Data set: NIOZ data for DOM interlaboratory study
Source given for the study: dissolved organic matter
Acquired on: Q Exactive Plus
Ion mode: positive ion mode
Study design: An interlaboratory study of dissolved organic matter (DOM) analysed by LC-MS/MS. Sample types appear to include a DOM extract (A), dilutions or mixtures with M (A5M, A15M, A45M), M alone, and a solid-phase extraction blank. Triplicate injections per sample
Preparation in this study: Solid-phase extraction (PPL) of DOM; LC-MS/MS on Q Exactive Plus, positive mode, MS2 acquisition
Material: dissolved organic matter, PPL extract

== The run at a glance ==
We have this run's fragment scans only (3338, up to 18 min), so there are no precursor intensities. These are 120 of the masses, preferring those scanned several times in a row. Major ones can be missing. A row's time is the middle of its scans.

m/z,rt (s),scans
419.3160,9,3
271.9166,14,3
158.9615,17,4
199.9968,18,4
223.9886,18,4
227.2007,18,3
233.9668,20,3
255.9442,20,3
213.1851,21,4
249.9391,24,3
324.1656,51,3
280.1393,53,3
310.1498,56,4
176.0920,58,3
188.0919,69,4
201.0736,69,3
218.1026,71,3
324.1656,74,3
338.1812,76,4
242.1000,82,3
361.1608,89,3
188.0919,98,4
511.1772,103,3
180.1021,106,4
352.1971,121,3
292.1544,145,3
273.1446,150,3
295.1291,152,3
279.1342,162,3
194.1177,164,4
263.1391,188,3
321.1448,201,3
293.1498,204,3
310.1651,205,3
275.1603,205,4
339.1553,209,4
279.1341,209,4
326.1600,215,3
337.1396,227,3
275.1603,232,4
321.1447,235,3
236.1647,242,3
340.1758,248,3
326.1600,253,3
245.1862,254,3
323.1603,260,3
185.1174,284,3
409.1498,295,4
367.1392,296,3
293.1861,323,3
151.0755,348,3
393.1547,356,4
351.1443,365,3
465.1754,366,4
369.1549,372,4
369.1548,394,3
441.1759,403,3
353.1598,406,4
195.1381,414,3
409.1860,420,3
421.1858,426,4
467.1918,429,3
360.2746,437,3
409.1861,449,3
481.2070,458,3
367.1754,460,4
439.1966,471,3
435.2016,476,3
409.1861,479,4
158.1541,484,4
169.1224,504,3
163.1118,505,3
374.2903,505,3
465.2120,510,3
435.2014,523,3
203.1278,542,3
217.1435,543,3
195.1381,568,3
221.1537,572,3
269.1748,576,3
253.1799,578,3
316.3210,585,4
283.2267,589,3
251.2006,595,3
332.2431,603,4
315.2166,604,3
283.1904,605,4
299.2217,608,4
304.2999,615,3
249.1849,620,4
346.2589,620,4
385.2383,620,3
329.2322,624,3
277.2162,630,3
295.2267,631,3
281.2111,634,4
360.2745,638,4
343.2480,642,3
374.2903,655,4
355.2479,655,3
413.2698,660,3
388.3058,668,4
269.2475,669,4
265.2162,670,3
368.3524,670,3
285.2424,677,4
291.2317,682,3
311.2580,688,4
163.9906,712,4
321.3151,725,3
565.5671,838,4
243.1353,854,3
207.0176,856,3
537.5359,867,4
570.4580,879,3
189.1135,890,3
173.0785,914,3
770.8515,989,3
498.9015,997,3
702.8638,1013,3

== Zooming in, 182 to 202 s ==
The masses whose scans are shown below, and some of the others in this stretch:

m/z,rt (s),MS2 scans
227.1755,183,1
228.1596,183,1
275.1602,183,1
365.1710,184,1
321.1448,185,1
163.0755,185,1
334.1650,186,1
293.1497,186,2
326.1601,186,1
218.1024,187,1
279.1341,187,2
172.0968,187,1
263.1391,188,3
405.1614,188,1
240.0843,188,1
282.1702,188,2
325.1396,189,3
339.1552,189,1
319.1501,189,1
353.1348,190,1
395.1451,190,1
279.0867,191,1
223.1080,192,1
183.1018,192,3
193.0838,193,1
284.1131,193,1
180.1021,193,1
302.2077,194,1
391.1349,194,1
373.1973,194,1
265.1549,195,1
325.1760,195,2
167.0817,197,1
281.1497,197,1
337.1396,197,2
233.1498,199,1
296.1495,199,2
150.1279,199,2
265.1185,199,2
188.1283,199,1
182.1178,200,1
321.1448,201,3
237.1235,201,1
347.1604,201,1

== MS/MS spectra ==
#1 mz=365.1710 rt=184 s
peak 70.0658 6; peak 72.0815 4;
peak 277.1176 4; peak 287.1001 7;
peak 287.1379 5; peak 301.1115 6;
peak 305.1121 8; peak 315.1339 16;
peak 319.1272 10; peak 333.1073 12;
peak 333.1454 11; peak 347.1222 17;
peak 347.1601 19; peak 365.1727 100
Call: Ion C18H25N2O6+, likely [M+H]+ of C18H24N2O6; structure open. Confidence 0.81.
Peak assignments:
  70.0658 C4H8N+
  72.0815 C4H10N+
  287.1379 C13H21NO6+•
  315.1339 C17H19N2O4+
  333.1454 C17H21N2O5+
  347.1601 C18H23N2O5+
  365.1727 C18H25N2O6+ (precursor)

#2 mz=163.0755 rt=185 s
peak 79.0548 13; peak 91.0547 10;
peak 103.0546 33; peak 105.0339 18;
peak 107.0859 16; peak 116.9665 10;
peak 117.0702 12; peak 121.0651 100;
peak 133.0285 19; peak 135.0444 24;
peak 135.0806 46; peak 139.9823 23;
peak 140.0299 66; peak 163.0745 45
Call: The ion is C10H11O2+. Confidence 1.00.
Peak assignments:
  79.0548 C6H7+
  91.0547 C7H7+
  103.0546 C8H7+
  105.0339 C7H5O+
  107.0859 C8H11+
  117.0702 C9H9+
  121.0651 C8H9O+
  133.0285 C8H5O2+
  135.0444 C8H7O2+
  135.0806 C9H11O+
  163.0745 C10H11O2+ (precursor)

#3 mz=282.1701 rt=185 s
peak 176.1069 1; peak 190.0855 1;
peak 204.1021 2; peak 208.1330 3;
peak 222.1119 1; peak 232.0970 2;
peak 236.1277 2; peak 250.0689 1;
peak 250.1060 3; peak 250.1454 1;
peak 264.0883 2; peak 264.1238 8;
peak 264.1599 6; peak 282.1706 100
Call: Ion C15H24NO4+, likely [M+H]+ of C15H23NO4; structure open.

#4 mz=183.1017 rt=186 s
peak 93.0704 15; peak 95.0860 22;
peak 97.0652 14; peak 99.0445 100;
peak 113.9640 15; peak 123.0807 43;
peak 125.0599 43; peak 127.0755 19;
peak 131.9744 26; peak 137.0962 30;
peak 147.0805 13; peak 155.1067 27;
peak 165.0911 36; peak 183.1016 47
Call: Ion C10H15O3+, likely [M+H]+ of C10H14O3; structure open. Confidence 0.84.
Peak assignments:
  93.0704 C7H9+
  95.0860 C7H11+
  97.0652 C6H9O+
  99.0445 C5H7O2+
  123.0807 C8H11O+
  125.0599 C7H9O2+
  127.0755 C7H11O2+
  137.0962 C9H13O+
  147.0805 C10H11O+
  155.1067 C9H15O2+
  165.0911 C10H13O2+
  183.1016 C10H15O3+ (precursor)

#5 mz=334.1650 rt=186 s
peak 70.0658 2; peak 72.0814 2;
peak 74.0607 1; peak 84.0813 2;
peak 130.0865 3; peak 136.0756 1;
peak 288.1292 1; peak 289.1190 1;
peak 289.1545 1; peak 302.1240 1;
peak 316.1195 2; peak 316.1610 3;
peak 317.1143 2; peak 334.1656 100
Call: Best ion formula, uncertain: C18H24NO5+. Confidence 0.72.
Peak assignments:
  70.0658 C4H8N+
  72.0814 C4H10N+
  74.0607 C3H8NO+
  84.0813 C5H10N+
  130.0865 C6H12NO2+
  136.0756 C8H10NO+
  334.1656 C18H24NO5+ (precursor)

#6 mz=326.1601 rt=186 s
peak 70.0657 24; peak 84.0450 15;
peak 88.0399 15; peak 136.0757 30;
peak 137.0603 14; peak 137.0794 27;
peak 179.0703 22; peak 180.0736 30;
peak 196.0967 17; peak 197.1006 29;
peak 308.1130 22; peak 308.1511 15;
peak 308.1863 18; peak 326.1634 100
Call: Ion C16H24NO6+, likely [M+H]+ of C16H23NO6; structure open. Confidence 0.70.
Peak assignments:
  70.0657 C4H8N+
  84.0450 C4H6NO+
  88.0399 C3H6NO2+
  136.0757 C8H10NO+
  137.0603 C8H9O2+
  179.0703 C10H11O3+
  196.0967 C10H14NO3+
  308.1511 C16H22NO5+
  326.1634 C16H24NO6+ (precursor)

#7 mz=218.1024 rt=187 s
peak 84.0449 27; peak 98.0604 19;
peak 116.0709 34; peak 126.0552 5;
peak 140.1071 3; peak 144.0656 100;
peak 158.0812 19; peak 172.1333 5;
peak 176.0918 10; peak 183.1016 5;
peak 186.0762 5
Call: Ion C9H16NO5+, likely [M+H]+ of C9H15NO5; structure open. Confidence 0.93. Class: Carboxylic acids and derivatives.
Chance of each structure for C9H15NO5 [M+H]+:
  dimethyl (2S)-2-acetamidopentanedioate, COC(=O)CCC(NC(C)=O)C(=O)OC: 17%
  2-(propanoylamino)hexanedioic acid, CCC(=O)NC(CCCC(=O)O)C(=O)O (in silico): 5%
  other: 78%
Peak assignments:
  84.0449 C4H6NO+
  98.0604 C5H8NO+
  116.0709 C5H10NO2+
  126.0552 C6H8NO2+
  144.0656 C6H10NO3+
  158.0812 C7H12NO3+
  176.0918 C7H14NO4+
  186.0762 C8H12NO4+

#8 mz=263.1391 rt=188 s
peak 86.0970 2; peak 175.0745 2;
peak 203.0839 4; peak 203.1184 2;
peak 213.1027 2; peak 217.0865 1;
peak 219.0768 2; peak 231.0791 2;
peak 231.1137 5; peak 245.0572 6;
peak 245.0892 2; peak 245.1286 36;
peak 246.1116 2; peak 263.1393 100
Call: The ion is C14H19N2O3+. Confidence 0.99.
Peak assignments:
  86.0970 C5H12N+
  203.1184 C12H15N2O+
  213.1027 C13H13N2O+
  217.0865 C13H13O3+
  219.0768 C11H11N2O3+
  231.1137 C13H15N2O2+
  245.1286 C14H17N2O2+
  263.1393 C14H19N2O3+ (precursor)

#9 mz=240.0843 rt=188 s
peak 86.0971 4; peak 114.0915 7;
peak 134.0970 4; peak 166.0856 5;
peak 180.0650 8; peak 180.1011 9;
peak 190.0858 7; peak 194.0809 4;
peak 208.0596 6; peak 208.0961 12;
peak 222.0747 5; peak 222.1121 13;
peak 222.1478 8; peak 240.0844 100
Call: Comes out with scan 7, and the two masses fit one molecule, C9H15NO5, as [M+H]+ there and [M+Na]+ here. So this ion is probably C9H15NNaO5+.

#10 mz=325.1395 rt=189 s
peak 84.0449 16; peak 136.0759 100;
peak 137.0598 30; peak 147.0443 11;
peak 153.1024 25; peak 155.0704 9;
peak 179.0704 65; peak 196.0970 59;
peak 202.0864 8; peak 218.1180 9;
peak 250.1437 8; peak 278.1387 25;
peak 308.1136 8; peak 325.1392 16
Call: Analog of Glutamyltyrosine (NC(CCC(O)=NC(Cc1ccc(O)cc1)C(=O)O)C(=O)O); mass difference +14.0157, +CH2. Ion C15H21N2O6+, neutral C15H20N2O6. The scaffold is a hypothesis.
Peak assignments:
  84.0449 C4H6NO+
  136.0759 C8H10NO+
  137.0598 C8H9O2+
  147.0443 C9H7O2+
  179.0704 C10H11O3+
  196.0970 C10H14NO3+
  202.0864 C12H12NO2+
  308.1136 C15H18NO6+
  325.1392 C15H21N2O6+ (precursor)

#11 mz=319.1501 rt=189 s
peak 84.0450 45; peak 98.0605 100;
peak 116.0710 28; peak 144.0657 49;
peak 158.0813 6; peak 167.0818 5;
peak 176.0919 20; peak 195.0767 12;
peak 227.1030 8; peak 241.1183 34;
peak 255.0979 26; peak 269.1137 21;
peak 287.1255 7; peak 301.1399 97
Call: Ion C13H23N2O7+, likely [M+H]+ of C13H22N2O7; structure open. Confidence 0.99. Class: Carboxylic acids and derivatives.
Chance of each structure for C13H22N2O7 [M+H]+:
  COC(=O)CCC(N)C(=O)NC(CCC(=O)OC)C(=O)OC: 27%
  COC(=O)CCC(NC(=O)CCC(N)C(=O)OC)C(=O)OC: 6%
  other: 67%
Peak assignments:
  84.0450 C4H6NO+
  98.0605 C5H8NO+
  116.0710 C5H10NO2+
  144.0657 C6H10NO3+
  158.0813 C7H12NO3+
  167.0818 C8H11N2O2+
  176.0919 C7H14NO4+
  227.1030 C10H15N2O4+
  241.1183 C11H17N2O4+
  255.0979 C11H15N2O5+
  269.1137 C12H17N2O5+
  287.1255 C12H19N2O6+
  301.1399 C13H21N2O6+

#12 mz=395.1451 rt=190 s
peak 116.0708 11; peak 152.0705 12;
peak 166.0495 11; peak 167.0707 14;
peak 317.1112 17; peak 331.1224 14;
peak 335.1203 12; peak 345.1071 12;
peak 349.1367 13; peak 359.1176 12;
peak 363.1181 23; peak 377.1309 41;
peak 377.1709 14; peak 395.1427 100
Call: By mass alone: 116.0708 C5H10NO2+.

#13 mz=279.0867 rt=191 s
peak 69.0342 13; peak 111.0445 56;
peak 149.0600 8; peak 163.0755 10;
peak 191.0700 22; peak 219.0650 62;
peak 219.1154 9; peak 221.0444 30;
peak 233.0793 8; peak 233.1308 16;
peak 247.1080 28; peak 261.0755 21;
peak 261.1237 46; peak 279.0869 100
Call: The ion is C14H15O6+. This scan alone may not settle the call. Confidence 0.95.
Peak assignments:
  69.0342 C4H5O+
  111.0445 C6H7O2+
  149.0600 C9H9O2+
  163.0755 C10H11O2+
  191.0700 C11H11O3+
  219.0650 C12H11O4+
  221.0444 C11H9O5+
  279.0869 C14H15O6+ (precursor)

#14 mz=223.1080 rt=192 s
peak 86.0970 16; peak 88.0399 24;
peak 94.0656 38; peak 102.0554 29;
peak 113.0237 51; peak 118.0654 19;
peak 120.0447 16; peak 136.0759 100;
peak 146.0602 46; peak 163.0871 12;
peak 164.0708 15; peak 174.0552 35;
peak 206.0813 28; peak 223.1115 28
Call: Ion C11H15N2O3+, likely [M+H]+ of C11H14N2O3; structure open. Confidence 0.94. Class: Organooxygen compounds.
Chance of each structure for C11H14N2O3 [M+H]+:
  methyl 2-amino-4-(2-aminophenyl)-4-oxobutanoate, COC(=O)C(N)CC(=O)c1ccccc1N (in silico): 22%
  other: 78%
Peak assignments:
  86.0970 C5H12N+
  88.0399 C3H6NO2+
  94.0656 C6H8N+
  102.0554 C4H8NO2+
  113.0237 C5H5O3+
  118.0654 C8H8N+
  120.0447 C7H6NO+
  136.0759 C8H10NO+
  146.0602 C9H8NO+
  163.0871 C9H11N2O+
  164.0708 C9H10NO2+
  174.0552 C10H8NO2+
  206.0813 C11H12NO3+

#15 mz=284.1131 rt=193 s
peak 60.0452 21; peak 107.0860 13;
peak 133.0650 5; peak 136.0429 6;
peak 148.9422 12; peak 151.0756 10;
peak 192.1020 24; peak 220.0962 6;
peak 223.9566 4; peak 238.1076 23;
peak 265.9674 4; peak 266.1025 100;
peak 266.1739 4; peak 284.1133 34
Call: Ion C13H18NO6+, likely [M+H]+ of C13H17NO6; structure open. Confidence 0.87.
Peak assignments:
  60.0452 C2H6NO+
  107.0860 C8H11+
  133.0650 C9H9O+
  151.0756 C9H11O2+
  192.1020 C11H14NO2+
  238.1076 C12H16NO4+
  266.1025 C13H16NO5+
  284.1133 C13H18NO6+ (precursor)

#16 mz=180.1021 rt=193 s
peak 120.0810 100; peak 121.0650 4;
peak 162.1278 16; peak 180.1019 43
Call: The ion is C10H14NO2+. Confidence 1.00.
Peak assignments:
  120.0810 C8H10N+
  121.0650 C8H9O+
  180.1019 C10H14NO2+ (precursor)

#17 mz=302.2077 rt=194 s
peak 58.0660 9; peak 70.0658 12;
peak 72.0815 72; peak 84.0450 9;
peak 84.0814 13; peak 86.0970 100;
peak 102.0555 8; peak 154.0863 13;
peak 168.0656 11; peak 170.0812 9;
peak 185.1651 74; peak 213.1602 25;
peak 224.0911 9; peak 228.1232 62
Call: Ion C14H28N3O4+, likely [M+H]+ of C14H27N3O4; structure open. Confidence 0.97.
Chance of each structure for C14H27N3O4 [M+H]+:
  Leu-Val-Ala, CC(C)CC(N)C(=O)NC(C(=O)NC(C)C(=O)O)C(C)C: 5%
  Val-Leu-Ala, CC(C)CC(NC(=O)C(N)C(C)C)C(=O)NC(C)C(=O)O: 4%
  Ile-Val-Ala, CCC(C)C(N)C(=O)NC(C(=O)NC(C)C(=O)O)C(C)C: 3%
  other: 88%
Peak assignments:
  58.0660 C3H8N+
  70.0658 C4H8N+
  72.0815 C4H10N+
  84.0450 C4H6NO+
  84.0814 C5H10N+
  86.0970 C5H12N+
  102.0555 C4H8NO2+
  154.0863 C8H12NO2+
  170.0812 C8H12NO3+
  185.1651 C10H21N2O+
  213.1602 C11H21N2O2+
  228.1232 C11H18NO4+

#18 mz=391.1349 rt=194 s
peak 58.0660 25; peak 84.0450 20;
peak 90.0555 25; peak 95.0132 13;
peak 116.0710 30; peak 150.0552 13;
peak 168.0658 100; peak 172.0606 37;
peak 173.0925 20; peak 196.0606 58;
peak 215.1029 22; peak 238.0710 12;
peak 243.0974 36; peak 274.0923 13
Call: Best ion formula, uncertain: C15H23N2O10+. Confidence 0.73.
Peak assignments:
  58.0660 C3H8N+
  84.0450 C4H6NO+
  90.0555 C3H8NO2+
  95.0132 C5H3O2+
  116.0710 C5H10NO2+
  150.0552 C8H8NO2+
  168.0658 C8H10NO3+
  172.0606 C7H10NO4+
  173.0925 C7H13N2O3+
  196.0606 C9H10NO4+
  215.1029 C9H15N2O4+
  238.0710 C11H12NO5+
  243.0974 C10H15N2O5+
  274.0923 C11H16NO7+

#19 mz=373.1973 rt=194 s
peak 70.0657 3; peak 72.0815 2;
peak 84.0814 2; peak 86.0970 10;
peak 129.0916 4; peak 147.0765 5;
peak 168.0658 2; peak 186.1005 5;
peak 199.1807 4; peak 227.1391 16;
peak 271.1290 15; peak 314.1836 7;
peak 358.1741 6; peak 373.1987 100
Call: Tentative formulas, best first: C17H29N2O7+, score 0.46. Mass differences fit C6H10O4 to 227.1391. By mass alone: 168.0658 C8H10NO3+, 147.0765 C5H11N2O3+, 129.0916 C7H13O2+, 86.0970 C5H12N+, 84.0814 C5H10N+, 72.0815 C4H10N+, 70.0657 C4H8N+. Often a marker: 86.0970 (leucine or isoleucine immonium), 84.0814 (lysine or pipecolate immonium), 70.0657 (proline immonium); isomers are possible.

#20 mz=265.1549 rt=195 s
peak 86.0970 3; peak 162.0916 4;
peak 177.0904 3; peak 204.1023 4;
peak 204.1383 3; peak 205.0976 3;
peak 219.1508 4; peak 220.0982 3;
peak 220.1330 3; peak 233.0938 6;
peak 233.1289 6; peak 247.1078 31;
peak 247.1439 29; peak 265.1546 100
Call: The ion is C14H21N2O3+. Confidence 0.99.
Peak assignments:
  86.0970 C5H12N+
  162.0916 C10H12NO+
  204.1023 C12H14NO2+
  204.1383 C13H18NO+
  205.0976 C11H13N2O2+
  219.1508 C13H19N2O+
  220.0982 C12H14NO3+
  220.1330 C13H18NO2+
  233.1289 C13H17N2O2+
  247.1439 C14H19N2O2+
  265.1546 C14H21N2O3+ (precursor)

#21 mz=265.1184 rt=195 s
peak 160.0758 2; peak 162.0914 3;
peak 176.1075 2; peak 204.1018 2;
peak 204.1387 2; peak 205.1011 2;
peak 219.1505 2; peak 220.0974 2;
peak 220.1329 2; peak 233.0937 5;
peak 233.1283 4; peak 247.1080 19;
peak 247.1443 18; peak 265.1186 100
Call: The ion is C13H17N2O4+.

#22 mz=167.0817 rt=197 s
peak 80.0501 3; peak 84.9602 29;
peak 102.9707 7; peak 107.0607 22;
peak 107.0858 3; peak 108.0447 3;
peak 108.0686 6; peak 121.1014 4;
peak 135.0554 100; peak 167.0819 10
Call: Ion C8H11N2O2+, likely [M+H]+ of C8H10N2O2; structure open. Confidence 0.97.
Peak assignments:
  107.0607 C6H7N2+
  135.0554 C7H7N2O+
  167.0819 C8H11N2O2+ (precursor)

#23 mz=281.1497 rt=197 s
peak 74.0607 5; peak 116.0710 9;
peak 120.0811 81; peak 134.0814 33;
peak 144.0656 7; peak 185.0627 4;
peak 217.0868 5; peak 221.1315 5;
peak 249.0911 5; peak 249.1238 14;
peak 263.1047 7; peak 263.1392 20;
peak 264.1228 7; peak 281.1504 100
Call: Ion C14H21N2O4+, likely [M+H]+ of C14H20N2O4; structure open. Confidence 0.96. Class: Carboxylic acids and derivatives.
Peak assignments:
  74.0607 C3H8NO+
  116.0710 C5H10NO2+
  120.0811 C8H10N+
  134.0814 C5H12NO3+
  144.0656 C6H10NO3+
  217.0868 C13H13O3+
  249.1238 C13H17N2O3+
  263.1392 C14H19N2O3+
  281.1504 C14H21N2O4+ (precursor)

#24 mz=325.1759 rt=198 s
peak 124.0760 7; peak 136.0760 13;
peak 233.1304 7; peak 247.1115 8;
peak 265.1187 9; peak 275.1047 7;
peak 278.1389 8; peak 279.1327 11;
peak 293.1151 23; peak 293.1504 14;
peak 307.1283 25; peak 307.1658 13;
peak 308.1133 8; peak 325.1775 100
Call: Best ion formula, uncertain: C16H25N2O5+. This scan alone may not settle the call. Confidence 0.81.
Peak assignments:
  124.0760 C7H10NO+
  136.0760 C8H10NO+
  265.1187 C13H17N2O4+
  278.1389 C15H20NO4+
  293.1504 C15H21N2O4+
  307.1658 C16H23N2O4+
  325.1775 C16H25N2O5+ (precursor)

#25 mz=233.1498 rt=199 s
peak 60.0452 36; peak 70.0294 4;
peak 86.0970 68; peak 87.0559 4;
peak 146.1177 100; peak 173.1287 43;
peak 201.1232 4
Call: Ion C10H21N2O4+, likely [M+H]+ of C10H20N2O4; structure open. Confidence 0.99. Class: Carboxylic acids and derivatives.
Chance of each structure for C10H20N2O4 [M+H]+:
  CCC(C)C(NC(=O)C(N)CO)C(=O)OC (in silico): 12%
  other: 88%
Peak assignments:
  60.0452 C2H6NO+
  70.0294 C3H4NO+
  86.0970 C5H12N+
  87.0559 C3H7N2O+
  146.1177 C7H16NO2+
  173.1287 C8H17N2O2+

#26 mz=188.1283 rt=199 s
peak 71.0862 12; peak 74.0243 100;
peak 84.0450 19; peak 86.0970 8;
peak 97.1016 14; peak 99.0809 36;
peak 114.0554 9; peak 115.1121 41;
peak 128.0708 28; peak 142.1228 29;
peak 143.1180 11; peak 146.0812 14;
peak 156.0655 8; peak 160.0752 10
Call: Tentatively 2-amino-4-oxononanoic acid, CCCCCC(=O)CC(N)C(=O)O (C9H17NO3, [M+H]+). Confidence 0.65. Class: Carboxylic acids and derivatives. This scan alone may not settle the call.
Chance of each structure for C9H17NO3 [M+H]+:
  2-amino-4-oxononanoic acid, CCCCCC(=O)CC(N)C(=O)O: 65%
  other: 35%
Peak assignments:
  71.0862 C5H11+
  74.0243 C2H4NO2+
  84.0450 C4H6NO+
  86.0970 C5H12N+
  97.1016 C7H13+
  99.0809 C6H11O+
  114.0554 C5H8NO2+
  115.1121 C7H15O+
  128.0708 C6H10NO2+
  142.1228 C8H16NO+
  146.0812 C6H12NO3+

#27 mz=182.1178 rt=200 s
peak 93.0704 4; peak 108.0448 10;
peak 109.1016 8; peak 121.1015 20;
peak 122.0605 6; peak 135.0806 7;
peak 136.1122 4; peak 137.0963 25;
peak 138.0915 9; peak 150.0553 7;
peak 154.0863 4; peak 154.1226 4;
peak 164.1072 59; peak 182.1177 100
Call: The ion is C10H16NO2+. Confidence 1.00.
Peak assignments:
  93.0704 C7H9+
  108.0448 C6H6NO+
  109.1016 C8H13+
  121.1015 C9H13+
  122.0605 C7H8NO+
  135.0806 C9H11O+
  136.1122 C9H14N+
  137.0963 C9H13O+
  138.0915 C8H12NO+
  154.0863 C8H12NO2+
  154.1226 C9H16NO+
  164.1072 C10H14NO+
  182.1177 C10H16NO2+ (precursor)

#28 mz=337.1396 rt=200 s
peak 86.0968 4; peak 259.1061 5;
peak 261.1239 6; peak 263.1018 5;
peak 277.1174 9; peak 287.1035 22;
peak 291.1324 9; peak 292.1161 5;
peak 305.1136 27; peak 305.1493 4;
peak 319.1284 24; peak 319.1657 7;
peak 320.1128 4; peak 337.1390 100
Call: The ion is C16H21N2O6+. Confidence 0.99.
Peak assignments:
  86.0968 C5H12N+
  259.1061 C11H17NO6+•
  261.1239 C14H17N2O3+
  287.1035 C15H15N2O4+
  305.1136 C15H17N2O5+
  337.1390 C16H21N2O6+ (precursor)

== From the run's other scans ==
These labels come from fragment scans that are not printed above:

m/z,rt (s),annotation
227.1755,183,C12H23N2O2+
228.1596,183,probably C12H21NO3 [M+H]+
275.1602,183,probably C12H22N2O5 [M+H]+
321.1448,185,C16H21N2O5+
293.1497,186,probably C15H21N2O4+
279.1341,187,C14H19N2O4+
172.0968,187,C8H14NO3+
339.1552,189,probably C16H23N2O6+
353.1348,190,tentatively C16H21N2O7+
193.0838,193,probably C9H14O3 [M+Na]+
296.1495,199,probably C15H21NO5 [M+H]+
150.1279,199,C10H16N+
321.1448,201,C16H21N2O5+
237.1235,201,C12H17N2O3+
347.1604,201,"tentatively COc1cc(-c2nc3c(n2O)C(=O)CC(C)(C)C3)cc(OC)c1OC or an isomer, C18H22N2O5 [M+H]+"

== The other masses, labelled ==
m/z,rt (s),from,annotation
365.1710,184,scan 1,probably C18H24N2O6 [M+H]+
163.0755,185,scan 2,C10H11O2+
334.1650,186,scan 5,tentatively C18H24NO5+
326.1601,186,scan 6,probably C16H23NO6 [M+H]+
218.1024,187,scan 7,probably C9H15NO5 [M+H]+
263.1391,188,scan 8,C14H19N2O3+
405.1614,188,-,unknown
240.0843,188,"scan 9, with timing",probably [M+Na]+ of the molecule that gives 218.1024 (C9H15NO5)
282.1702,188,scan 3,probably C15H23NO4 [M+H]+
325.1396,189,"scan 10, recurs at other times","C15H21N2O6+ (perhaps background, or a peak's tail)"
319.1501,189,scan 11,probably C13H22N2O7 [M+H]+
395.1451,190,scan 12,unknown
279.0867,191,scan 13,probably C14H15O6+
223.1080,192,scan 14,probably C11H14N2O3 [M+H]+
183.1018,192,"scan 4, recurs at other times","probably C10H14O3 [M+H]+ (perhaps background, or a peak's tail)"
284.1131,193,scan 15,probably C13H17NO6 [M+H]+
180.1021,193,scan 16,C10H14NO2+
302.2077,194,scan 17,probably C14H27N3O4 [M+H]+
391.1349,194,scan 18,tentatively C15H23N2O10+
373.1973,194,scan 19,unknown
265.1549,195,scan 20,C14H21N2O3+
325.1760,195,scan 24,tentatively C16H25N2O5+
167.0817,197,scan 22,probably C8H10N2O2 [M+H]+
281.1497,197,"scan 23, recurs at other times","probably C14H20N2O4 [M+H]+ (perhaps background, or a peak's tail)"
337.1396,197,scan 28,C16H21N2O6+
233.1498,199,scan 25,probably C10H20N2O4 [M+H]+
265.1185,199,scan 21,probably C13H17N2O4+
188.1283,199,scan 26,"tentatively 2-amino-4-oxononanoic acid, C9H17NO3 [M+H]+"
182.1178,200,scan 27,C10H16NO2+

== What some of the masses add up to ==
- At 187 s, 2 masses probably come from one molecule, C9H15NO5: 218.1024 [M+H]+ and 240.0843 [M+Na]+.